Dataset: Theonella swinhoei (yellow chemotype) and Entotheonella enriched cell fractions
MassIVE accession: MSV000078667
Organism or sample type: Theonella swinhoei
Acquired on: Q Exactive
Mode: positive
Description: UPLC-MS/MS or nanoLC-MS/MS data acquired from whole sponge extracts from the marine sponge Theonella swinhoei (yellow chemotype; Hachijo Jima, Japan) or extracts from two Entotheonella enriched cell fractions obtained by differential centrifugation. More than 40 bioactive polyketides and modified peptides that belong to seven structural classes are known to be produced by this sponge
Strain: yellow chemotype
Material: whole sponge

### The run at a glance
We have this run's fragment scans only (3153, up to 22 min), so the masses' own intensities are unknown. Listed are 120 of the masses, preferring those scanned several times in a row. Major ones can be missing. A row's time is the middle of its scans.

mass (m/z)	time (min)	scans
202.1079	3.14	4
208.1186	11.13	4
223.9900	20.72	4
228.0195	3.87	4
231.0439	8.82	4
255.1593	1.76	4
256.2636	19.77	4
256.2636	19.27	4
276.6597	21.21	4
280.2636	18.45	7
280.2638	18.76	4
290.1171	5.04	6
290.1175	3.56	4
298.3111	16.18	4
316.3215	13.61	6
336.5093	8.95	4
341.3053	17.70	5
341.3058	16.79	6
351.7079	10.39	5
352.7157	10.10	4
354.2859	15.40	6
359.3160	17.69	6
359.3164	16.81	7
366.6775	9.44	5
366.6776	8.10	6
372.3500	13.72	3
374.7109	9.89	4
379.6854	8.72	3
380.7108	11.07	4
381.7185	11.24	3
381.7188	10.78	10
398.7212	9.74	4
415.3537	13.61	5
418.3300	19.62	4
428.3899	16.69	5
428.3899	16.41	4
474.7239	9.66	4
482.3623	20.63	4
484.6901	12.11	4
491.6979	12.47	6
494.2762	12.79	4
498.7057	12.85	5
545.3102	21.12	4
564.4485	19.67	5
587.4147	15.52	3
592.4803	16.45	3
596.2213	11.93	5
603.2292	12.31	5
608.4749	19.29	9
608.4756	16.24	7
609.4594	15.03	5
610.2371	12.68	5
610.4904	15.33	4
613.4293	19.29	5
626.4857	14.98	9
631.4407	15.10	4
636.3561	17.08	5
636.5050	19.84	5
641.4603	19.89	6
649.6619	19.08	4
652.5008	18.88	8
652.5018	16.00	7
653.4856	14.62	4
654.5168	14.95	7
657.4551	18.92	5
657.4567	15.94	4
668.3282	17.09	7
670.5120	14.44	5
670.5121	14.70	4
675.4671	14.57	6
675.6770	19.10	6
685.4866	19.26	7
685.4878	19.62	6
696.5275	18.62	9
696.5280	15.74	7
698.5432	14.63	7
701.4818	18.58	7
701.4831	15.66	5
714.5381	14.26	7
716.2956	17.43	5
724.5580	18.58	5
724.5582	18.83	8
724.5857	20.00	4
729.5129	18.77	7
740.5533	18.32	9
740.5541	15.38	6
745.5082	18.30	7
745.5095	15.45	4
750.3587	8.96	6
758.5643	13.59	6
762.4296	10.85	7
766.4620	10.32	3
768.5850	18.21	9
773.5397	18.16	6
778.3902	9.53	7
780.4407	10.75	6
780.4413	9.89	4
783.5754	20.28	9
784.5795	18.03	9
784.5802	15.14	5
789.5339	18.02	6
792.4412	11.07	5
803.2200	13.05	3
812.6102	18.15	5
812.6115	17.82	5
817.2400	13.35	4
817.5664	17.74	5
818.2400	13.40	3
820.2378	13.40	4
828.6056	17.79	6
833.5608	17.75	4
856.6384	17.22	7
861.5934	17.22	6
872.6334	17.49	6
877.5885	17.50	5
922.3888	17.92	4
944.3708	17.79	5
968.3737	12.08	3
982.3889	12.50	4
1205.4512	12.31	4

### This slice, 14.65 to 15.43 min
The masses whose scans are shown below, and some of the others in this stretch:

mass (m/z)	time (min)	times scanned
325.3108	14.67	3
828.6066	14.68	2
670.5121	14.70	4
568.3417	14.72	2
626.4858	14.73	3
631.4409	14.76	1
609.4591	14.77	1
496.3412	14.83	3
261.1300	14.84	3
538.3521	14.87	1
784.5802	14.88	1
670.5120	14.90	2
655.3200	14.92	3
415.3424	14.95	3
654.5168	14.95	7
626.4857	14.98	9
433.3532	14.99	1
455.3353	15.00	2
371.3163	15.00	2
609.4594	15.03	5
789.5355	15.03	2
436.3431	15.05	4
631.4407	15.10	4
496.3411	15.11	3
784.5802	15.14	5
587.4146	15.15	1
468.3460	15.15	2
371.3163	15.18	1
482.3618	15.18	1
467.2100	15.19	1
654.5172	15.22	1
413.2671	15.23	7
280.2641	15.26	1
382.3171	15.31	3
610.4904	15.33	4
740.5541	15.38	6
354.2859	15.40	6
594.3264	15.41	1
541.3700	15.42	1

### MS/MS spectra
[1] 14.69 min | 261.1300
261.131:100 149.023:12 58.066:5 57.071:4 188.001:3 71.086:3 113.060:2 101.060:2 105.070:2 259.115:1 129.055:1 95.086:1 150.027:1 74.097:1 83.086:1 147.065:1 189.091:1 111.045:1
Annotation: By mass alone: 105.070 C8H9+, 95.086 C7H11+, 83.086 C6H11+, 71.086 C5H11+, 58.066 C3H8N+, 57.071 C4H9+. No formula scored well. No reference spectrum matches.

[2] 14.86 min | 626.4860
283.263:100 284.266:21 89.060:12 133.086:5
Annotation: [M+NH4]+ of C32H64O10; probably CCCCCCCCCCCCCCCC(=O)OCCOCCOCCOCCOCCOCCOCCOCCO or a near isomer.
Peak formulas, by exact mass:
89.060 C4H9O2+
133.086 C6H13O3+
283.263 C18H35O2+

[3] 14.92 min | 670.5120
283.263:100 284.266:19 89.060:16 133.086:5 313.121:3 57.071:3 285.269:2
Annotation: Ion C34H72NO11+, likely [M+NH4]+ of C34H68O11; structure open.
Ranked candidates for C34H68O11 [M+NH4]+:
CCCCCCCCCCCCCCCC(=O)OCCOCCOCCOCCOCCOCCOCCOCCOCCO 53%
none of these 47%
Peak formulas, by exact mass:
89.060 C4H9O2+
133.086 C6H13O3+
283.263 C18H35O2+

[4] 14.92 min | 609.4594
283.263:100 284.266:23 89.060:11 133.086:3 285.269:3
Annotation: Elutes with scan 2, and the two masses fit one molecule, C32H64O10, as [M+NH4]+ there and [M+H]+ here. [M+H]+ of C32H64O10; probably CCCCCCCCCCCCCCCC(=O)OCCOCCOCCOCCOCCOCCOCCOCCO or a near isomer.
Peak formulas, by exact mass:
89.060 C4H9O2+
283.263 C18H35O2+

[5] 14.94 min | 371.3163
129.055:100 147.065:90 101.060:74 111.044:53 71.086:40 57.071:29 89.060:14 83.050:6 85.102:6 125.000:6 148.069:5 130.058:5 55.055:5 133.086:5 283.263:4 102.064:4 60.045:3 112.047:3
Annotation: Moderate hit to Di(2-ethylhexyl) adipate, CCCCC(CC)COC(=O)CCCCC(=O)OCC(CC)CCCC; C22H42O4 as [M+H]+. The formula is firmer than the structure.
Peak formulas, by exact mass:
55.055 C4H7+
57.071 C4H9+
71.086 C5H11+
83.050 C5H7O+
101.060 C5H9O2+
111.044 C6H7O2+
129.055 C6H9O3+
147.065 C6H11O4+

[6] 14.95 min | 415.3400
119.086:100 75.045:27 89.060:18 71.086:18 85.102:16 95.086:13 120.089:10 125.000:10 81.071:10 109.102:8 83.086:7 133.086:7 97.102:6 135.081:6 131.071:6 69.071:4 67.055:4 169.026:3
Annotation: By mass alone: 135.081 C9H11O+, 131.071 C6H11O3+, 119.086 C9H11+, 109.102 C8H13+, 97.102 C7H13+, 95.086 C7H11+, 89.060 C4H9O2+, 85.102 C6H13+, 83.086 C6H11+, 81.071 C6H9+, 75.045 C3H7O2+, 71.086 C5H11+. No formula scored well. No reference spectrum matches.

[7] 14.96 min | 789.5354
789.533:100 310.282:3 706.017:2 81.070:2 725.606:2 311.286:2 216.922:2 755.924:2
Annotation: Ion formula C40H78NaO13+; adduct and structure open. This ion alone may not settle the call.

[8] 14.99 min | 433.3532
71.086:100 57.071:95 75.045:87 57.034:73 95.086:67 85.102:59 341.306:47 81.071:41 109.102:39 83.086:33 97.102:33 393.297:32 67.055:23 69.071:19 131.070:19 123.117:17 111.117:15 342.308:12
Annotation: Tentatively 3-(2,3-Dihydroxypropoxy)-2-hydroxypropyl stearate, CCCCCCCCCCCCCCCCCC(=O)OCC(O)COCC(O)CO or a related isomer (C24H48O6, [M+H]+).
Peak formulas, by exact mass:
57.034 C3H5O+
57.071 C4H9+
67.055 C5H7+
69.071 C5H9+
71.086 C5H11+
75.045 C3H7O2+
81.071 C6H9+
83.086 C6H11+
85.102 C6H13+
95.086 C7H11+
97.102 C7H13+
109.102 C8H13+
111.117 C8H15+
123.117 C9H15+
131.070 C6H11O3+
341.306 C21H41O3+

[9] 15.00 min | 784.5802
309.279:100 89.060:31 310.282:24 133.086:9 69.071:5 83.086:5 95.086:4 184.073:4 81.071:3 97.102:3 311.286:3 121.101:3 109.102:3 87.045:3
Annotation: Ion C40H82NO13+, likely [M+NH4]+ of C40H78O13; structure open.
Ranked candidates for C40H78O13 [M+NH4]+:
CCCCCCCCC=CCCCCCCCC(=O)OCCOCCOCCOCCOCCOCCOCCOCCOCCOCCOCCO (in silico) 20%
none of these 80%
Peak formulas, by exact mass:
69.071 C5H9+
83.086 C6H11+
89.060 C4H9O2+
95.086 C7H11+
133.086 C6H13O3+
309.279 C20H37O2+

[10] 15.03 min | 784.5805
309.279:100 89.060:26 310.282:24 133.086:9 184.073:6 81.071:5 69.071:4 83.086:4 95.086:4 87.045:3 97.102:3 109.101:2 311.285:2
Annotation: Ion C40H82NO13+, likely [M+NH4]+ of C40H78O13; structure open.
Ranked candidates for C40H78O13 [M+NH4]+:
CCCCCCCCC=CCCCCCCCC(=O)OCCOCCOCCOCCOCCOCCOCCOCCOCCOCCOCCO (in silico) 20%
none of these 80%
Peak formulas, by exact mass:
81.071 C6H9+
89.060 C4H9O2+
133.086 C6H13O3+
309.279 C20H37O2+

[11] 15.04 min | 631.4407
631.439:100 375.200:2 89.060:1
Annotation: Tentatively CCCCCCCCCCCCCCCC(=O)OCCOCCOCCOCCOCCOCCOCCOCCO or a related isomer (C32H64O10, [M+Na]+). This ion alone may not settle the call.
Peak formulas, by exact mass:
89.060 C4H9O2+
375.200 C16H32NaO8+
631.439 C32H64NaO10+ (precursor)

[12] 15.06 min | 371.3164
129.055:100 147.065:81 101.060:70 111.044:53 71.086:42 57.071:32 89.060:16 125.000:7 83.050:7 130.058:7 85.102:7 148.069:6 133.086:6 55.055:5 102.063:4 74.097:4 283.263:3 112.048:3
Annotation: Formula C22H42O4, ion [M+H]+. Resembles Di(2-ethylhexyl) adipate (O(CC(CC)CCCC)C(=O)CCCCC(=O)OCC(CC)CCCC) but not peak for peak; possibly an isomer.
Peak formulas, by exact mass:
55.055 C4H7+
57.071 C4H9+
71.086 C5H11+
83.050 C5H7O+
101.060 C5H9O2+
111.044 C6H7O2+
129.055 C6H9O3+
147.065 C6H11O4+

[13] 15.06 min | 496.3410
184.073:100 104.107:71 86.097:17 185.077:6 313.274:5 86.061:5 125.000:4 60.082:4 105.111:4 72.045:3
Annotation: [M+H]+ of LPC 16:0, C24H50NO7P (rule-based lipid annotation). The spectrum gives chain length, not branching or attachment site.
Peak formulas, by exact mass:
86.061 C4H8NO+
86.097 C5H12N+
104.107 C5H14NO+
125.000 C2H6O4P+
184.073 C5H15NO4P+
313.274 C19H37O3+

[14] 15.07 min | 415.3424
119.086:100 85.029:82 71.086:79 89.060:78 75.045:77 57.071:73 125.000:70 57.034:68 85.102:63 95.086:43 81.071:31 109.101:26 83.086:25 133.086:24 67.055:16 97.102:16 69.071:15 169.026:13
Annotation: Appears at about the same time as scan 8, and the two masses fit one molecule, C24H48O6, as [M+H]+ there and [M+H-H2O]+ here. The ion is then C24H47O5+.
Peak formulas, by exact mass:
57.034 C3H5O+
57.071 C4H9+
67.055 C5H7+
69.071 C5H9+
71.086 C5H11+
75.045 C3H7O2+
81.071 C6H9+
83.086 C6H11+
85.029 C4H5O2+
85.102 C6H13+
95.086 C7H11+
97.102 C7H13+
109.101 C8H13+
119.086 C9H11+

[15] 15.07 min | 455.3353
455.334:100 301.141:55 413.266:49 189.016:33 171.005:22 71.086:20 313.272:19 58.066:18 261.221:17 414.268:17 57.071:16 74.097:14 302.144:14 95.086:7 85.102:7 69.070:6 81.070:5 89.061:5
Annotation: Appears at about the same time as scan 8, and together they fit one molecule, C24H48O6, as [M+H]+ there and [M+Na]+ here. The ion is then C24H48NaO6+.

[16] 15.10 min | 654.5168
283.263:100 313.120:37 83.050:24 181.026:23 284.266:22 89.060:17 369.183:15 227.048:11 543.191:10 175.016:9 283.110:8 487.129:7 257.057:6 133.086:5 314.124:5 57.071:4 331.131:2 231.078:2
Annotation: Tentative composition C34H72NO10+. The call may need more than this one scan.
Ranked candidates for C34H68O10 [M+NH4]+:
CCCCCCCCCCCCCCCCCCOCCOCCOCCOCCOCCOCCOCCOCC(=O)O 26%
none of these 74%
Peak formulas, by exact mass:
83.050 C5H7O+
283.263 C18H35O2+

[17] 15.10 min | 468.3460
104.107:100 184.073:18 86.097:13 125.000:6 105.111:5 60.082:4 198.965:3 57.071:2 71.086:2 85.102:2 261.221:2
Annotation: Probably LPC O-15:0, C23H50NO6P, as [M+H]+.
Peak formulas, by exact mass:
60.082 C3H10N+
86.097 C5H12N+
104.107 C5H14NO+
125.000 C2H6O4P+
184.073 C5H15NO4P+

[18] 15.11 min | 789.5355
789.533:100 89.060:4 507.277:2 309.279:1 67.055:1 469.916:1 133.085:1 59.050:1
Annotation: Ion C40H78NaO13+, likely [M+Na]+ of C40H78O13; structure open. This ion alone may not settle the call.
Peak formulas, by exact mass:
59.050 C3H7O+
67.055 C5H7+
89.060 C4H9O2+
789.533 C40H78NaO13+ (precursor)

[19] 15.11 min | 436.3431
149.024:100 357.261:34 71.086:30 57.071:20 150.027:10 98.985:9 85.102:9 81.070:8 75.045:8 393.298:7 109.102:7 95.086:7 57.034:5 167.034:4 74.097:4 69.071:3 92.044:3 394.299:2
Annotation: Ion C26H46NO4+, likely [M+NH4]+ of C26H42O4; structure open.
Ranked candidates for C26H42O4 [M+NH4]+:
Dinonyl phthalate, CCCCCCCCCOC(=O)c1ccccc1C(=O)OCCCCCCCCC 10%
none of these 90%
Peak formulas, by exact mass:
57.034 C3H5O+
57.071 C4H9+
71.086 C5H11+
75.045 C3H7O2+
81.070 C6H9+
85.102 C6H13+
95.086 C7H11+
109.102 C8H13+
149.024 C8H5O3+
167.034 C8H7O4+

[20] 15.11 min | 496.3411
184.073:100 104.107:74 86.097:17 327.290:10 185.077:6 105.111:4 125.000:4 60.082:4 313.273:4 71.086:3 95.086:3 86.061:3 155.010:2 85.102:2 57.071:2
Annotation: lysophosphatidylcholine; LPC 16:0; C24H50NO7P; [M+H]+.
Peak formulas, by exact mass:
60.082 C3H10N+
86.097 C5H12N+
104.107 C5H14NO+
125.000 C2H6O4P+
184.073 C5H15NO4P+
327.290 C20H39O3+

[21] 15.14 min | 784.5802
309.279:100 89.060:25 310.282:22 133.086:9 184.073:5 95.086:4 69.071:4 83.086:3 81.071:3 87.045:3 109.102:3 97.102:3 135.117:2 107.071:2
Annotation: Ion C40H82NO13+, likely [M+NH4]+ of C40H78O13; structure open.
Ranked candidates for C40H78O13 [M+NH4]+:
CCCCCCCCC=CCCCCCCCC(=O)OCCOCCOCCOCCOCCOCCOCCOCCOCCOCCOCCO (in silico) 20%
none of these 80%
Peak formulas, by exact mass:
89.060 C4H9O2+
95.086 C7H11+
133.086 C6H13O3+
309.279 C20H37O2+

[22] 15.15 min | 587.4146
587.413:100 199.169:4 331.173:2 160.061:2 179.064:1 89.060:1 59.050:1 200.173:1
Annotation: By mass alone: 89.060 C4H9O2+, 59.050 C3H7O+. No formula scored well. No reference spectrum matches.

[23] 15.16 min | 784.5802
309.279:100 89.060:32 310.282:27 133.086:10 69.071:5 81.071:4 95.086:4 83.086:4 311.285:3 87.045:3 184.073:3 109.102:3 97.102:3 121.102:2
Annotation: Ion C40H82NO13+, likely [M+NH4]+ of C40H78O13; structure open.
Ranked candidates for C40H78O13 [M+NH4]+:
CCCCCCCCC=CCCCCCCCC(=O)OCCOCCOCCOCCOCCOCCOCCOCCOCCOCCOCCO (in silico) 20%
none of these 80%
Peak formulas, by exact mass:
69.071 C5H9+
81.071 C6H9+
83.086 C6H11+
89.060 C4H9O2+
95.086 C7H11+
133.086 C6H13O3+
309.279 C20H37O2+

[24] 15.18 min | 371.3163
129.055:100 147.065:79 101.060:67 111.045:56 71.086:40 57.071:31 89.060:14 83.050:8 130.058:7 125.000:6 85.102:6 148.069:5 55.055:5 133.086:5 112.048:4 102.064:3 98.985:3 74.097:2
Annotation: C22H42O4, [M+H]+: Di(2-ethylhexyl) adipate or an isomer (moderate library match). CCCCC(CC)COC(=O)CCCCC(=O)OCC(CC)CCCC.
Peak formulas, by exact mass:
55.055 C4H7+
57.071 C4H9+
71.086 C5H11+
83.050 C5H7O+
101.060 C5H9O2+
111.045 C6H7O2+
129.055 C6H9O3+
147.065 C6H11O4+

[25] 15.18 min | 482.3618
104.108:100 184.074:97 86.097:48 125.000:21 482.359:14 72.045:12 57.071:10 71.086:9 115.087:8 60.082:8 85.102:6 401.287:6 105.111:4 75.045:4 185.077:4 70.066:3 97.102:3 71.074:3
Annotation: Ion C24H53NO6P+, likely [M+H]+ of C24H52NO6P; structure open.
Peak formulas, by exact mass:
57.071 C4H9+
60.082 C3H10N+
71.086 C5H11+
72.045 C3H6NO+
85.102 C6H13+
86.097 C5H12N+
104.108 C5H14NO+
125.000 C2H6O4P+
184.074 C5H15NO4P+
482.359 C24H53NO6P+ (precursor)

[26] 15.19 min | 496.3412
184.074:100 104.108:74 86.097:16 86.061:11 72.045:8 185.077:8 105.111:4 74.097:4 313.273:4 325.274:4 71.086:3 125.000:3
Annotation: Level 3: LPC 16:0 | C24H50NO7P | [M+H]+.
Peak formulas, by exact mass:
72.045 C3H6NO+
74.097 C4H12N+
86.061 C4H8NO+
86.097 C5H12N+
104.108 C5H14NO+
184.074 C5H15NO4P+

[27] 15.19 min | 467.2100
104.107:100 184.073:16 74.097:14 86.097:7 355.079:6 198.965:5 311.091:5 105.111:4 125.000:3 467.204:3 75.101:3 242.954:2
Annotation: By mass alone: 104.107 C5H14NO+, 86.097 C5H12N+, 74.097 C4H12N+. No formula scored well. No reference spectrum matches.

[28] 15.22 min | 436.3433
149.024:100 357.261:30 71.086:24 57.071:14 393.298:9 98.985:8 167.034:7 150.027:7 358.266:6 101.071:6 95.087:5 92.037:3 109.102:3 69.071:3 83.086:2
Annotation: Ion C26H46NO4+, likely [M+NH4]+ of C26H42O4; structure open. Class: Benzene and substituted derivatives.
Ranked candidates for C26H42O4 [M+NH4]+:
Dinonyl phthalate, CCCCCCCCCOC(=O)c1ccccc1C(=O)OCCCCCCCCC 10%
none of these 90%
Peak formulas, by exact mass:
57.071 C4H9+
71.086 C5H11+
95.087 C7H11+
149.024 C8H5O3+
167.034 C8H7O4+

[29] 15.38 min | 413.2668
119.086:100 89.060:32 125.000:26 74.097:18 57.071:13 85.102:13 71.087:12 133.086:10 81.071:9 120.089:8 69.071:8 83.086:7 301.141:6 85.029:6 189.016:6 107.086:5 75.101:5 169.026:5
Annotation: Tentative composition C24H38NaO4+.
Peak formulas, by exact mass:
57.071 C4H9+
69.071 C5H9+
71.087 C5H11+
81.071 C6H9+
83.086 C6H11+
85.029 C4H5O2+
85.102 C6H13+
107.086 C8H11+
119.086 C9H11+
169.026 C9H6NaO2+
189.016 C8H6NaO4+

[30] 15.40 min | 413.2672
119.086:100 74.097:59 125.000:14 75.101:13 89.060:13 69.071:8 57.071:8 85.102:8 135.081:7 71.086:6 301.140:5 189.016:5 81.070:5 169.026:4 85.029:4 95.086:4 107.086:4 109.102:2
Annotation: Tentative composition C24H38NaO4+.
Peak formulas, by exact mass:
57.071 C4H9+
69.071 C5H9+
71.086 C5H11+
81.070 C6H9+
85.029 C4H5O2+
85.102 C6H13+
95.086 C7H11+
119.086 C9H11+
135.081 C9H11O+
169.026 C9H6NaO2+
189.016 C8H6NaO4+

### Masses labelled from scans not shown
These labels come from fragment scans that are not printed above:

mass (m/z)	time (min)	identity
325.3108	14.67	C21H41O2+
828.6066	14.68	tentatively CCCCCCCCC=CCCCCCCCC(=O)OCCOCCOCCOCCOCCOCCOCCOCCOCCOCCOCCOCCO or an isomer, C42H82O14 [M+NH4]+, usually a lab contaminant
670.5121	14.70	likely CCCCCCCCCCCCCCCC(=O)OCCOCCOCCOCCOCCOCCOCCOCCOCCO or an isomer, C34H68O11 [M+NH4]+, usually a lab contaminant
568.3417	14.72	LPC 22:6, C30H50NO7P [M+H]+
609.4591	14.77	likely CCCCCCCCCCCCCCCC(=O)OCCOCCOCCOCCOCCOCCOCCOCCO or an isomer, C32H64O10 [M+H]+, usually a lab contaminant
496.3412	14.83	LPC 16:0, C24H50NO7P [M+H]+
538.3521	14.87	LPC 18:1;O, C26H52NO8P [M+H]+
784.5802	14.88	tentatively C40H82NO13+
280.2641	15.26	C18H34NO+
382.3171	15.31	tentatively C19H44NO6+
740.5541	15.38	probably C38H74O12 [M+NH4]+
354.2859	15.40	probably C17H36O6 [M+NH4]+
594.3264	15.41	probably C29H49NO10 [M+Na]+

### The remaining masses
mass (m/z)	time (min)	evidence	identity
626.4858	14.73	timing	probably [M+NH4]+ of the molecule that gives 609.4591 (C32H64O10), usually a lab contaminant
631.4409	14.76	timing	probably [M+Na]+ of the molecule that gives 609.4591 (C32H64O10), usually a lab contaminant
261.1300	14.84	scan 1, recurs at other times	unknown (perhaps background, or a peak's tail)
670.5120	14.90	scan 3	probably C34H68O11 [M+NH4]+
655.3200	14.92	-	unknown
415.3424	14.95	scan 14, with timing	probably [M+H-H2O]+ of the molecule that gives 433.3532 (C24H48O6), usually a lab contaminant
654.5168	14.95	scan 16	tentatively C34H72NO10+, in a PEG-type series, so probably a contaminant
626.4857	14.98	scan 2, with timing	probably [M+NH4]+ of the molecule that gives 609.4594 (C32H64O10), usually a lab contaminant
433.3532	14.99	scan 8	tentatively 3-(2,3-Dihydroxypropoxy)-2-hydroxypropyl stearate or an isomer, C24H48O6 [M+H]+, usually a lab contaminant
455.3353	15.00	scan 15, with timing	probably [M+Na]+ of the molecule that gives 433.3532 (C24H48O6), usually a lab contaminant
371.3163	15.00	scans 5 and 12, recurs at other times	tentatively Di(2-ethylhexyl) adipate or an isomer, C22H42O4 [M+H]+, usually a lab contaminant (perhaps background, or a peak's tail)
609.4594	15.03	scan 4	likely CCCCCCCCCCCCCCCC(=O)OCCOCCOCCOCCOCCOCCOCCOCCO or an isomer, C32H64O10 [M+H]+, usually a lab contaminant
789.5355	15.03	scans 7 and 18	probably C40H78O13 [M+Na]+
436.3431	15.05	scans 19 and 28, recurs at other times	probably C26H42O4 [M+NH4]+ (perhaps background, or a peak's tail)
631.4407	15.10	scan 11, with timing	probably [M+Na]+ of the molecule that gives 609.4594 (C32H64O10), usually a lab contaminant
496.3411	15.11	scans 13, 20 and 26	LPC 16:0, C24H50NO7P [M+H]+
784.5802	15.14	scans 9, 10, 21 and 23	probably C40H78O13 [M+NH4]+
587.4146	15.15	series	probably an ethoxylated polymer, in a series 44.026 Da apart in neutral mass
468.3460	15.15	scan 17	likely LPC O-15:0, C23H50NO6P [M+H]+
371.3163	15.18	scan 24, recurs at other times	tentatively Di(2-ethylhexyl) adipate or an isomer, C22H42O4 [M+H]+, usually a lab contaminant (perhaps background, or a peak's tail)
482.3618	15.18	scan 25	probably C24H52NO6P [M+H]+
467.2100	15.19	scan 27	unknown
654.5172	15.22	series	probably an ethoxylated polymer, in a series 44.026 Da apart in neutral mass
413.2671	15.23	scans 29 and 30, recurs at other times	tentatively C24H38NaO4+ (perhaps background, or a peak's tail)
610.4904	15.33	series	probably an ethoxylated polymer, in a series 44.026 Da apart in neutral mass
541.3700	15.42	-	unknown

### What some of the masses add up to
- At 14.77 min, 3 masses probably come from one molecule, likely CCCCCCCCCCCCCCCC(=O)OCCOCCOCCOCCOCCOCCOCCOCCO or an isomer (C32H64O10), usually a lab contaminant: 609.4591 [M+H]+, 631.4409 [M+Na]+ and 626.4858 [M+NH4]+.
- At 14.99 min, 3 masses probably come from one molecule, tentatively 3-(2,3-Dihydroxypropoxy)-2-hydroxypropyl stearate or an isomer (C24H48O6), usually a lab contaminant: 433.3532 [M+H]+, 455.3353 [M+Na]+ and 415.3424 [M+H-H2O]+.
- At 15.03 min, 3 masses probably come from one molecule, likely CCCCCCCCCCCCCCCC(=O)OCCOCCOCCOCCOCCOCCOCCOCCO or an isomer (C32H64O10), usually a lab contaminant: 609.4594 [M+H]+, 631.4407 [M+Na]+ and 626.4857 [M+NH4]+.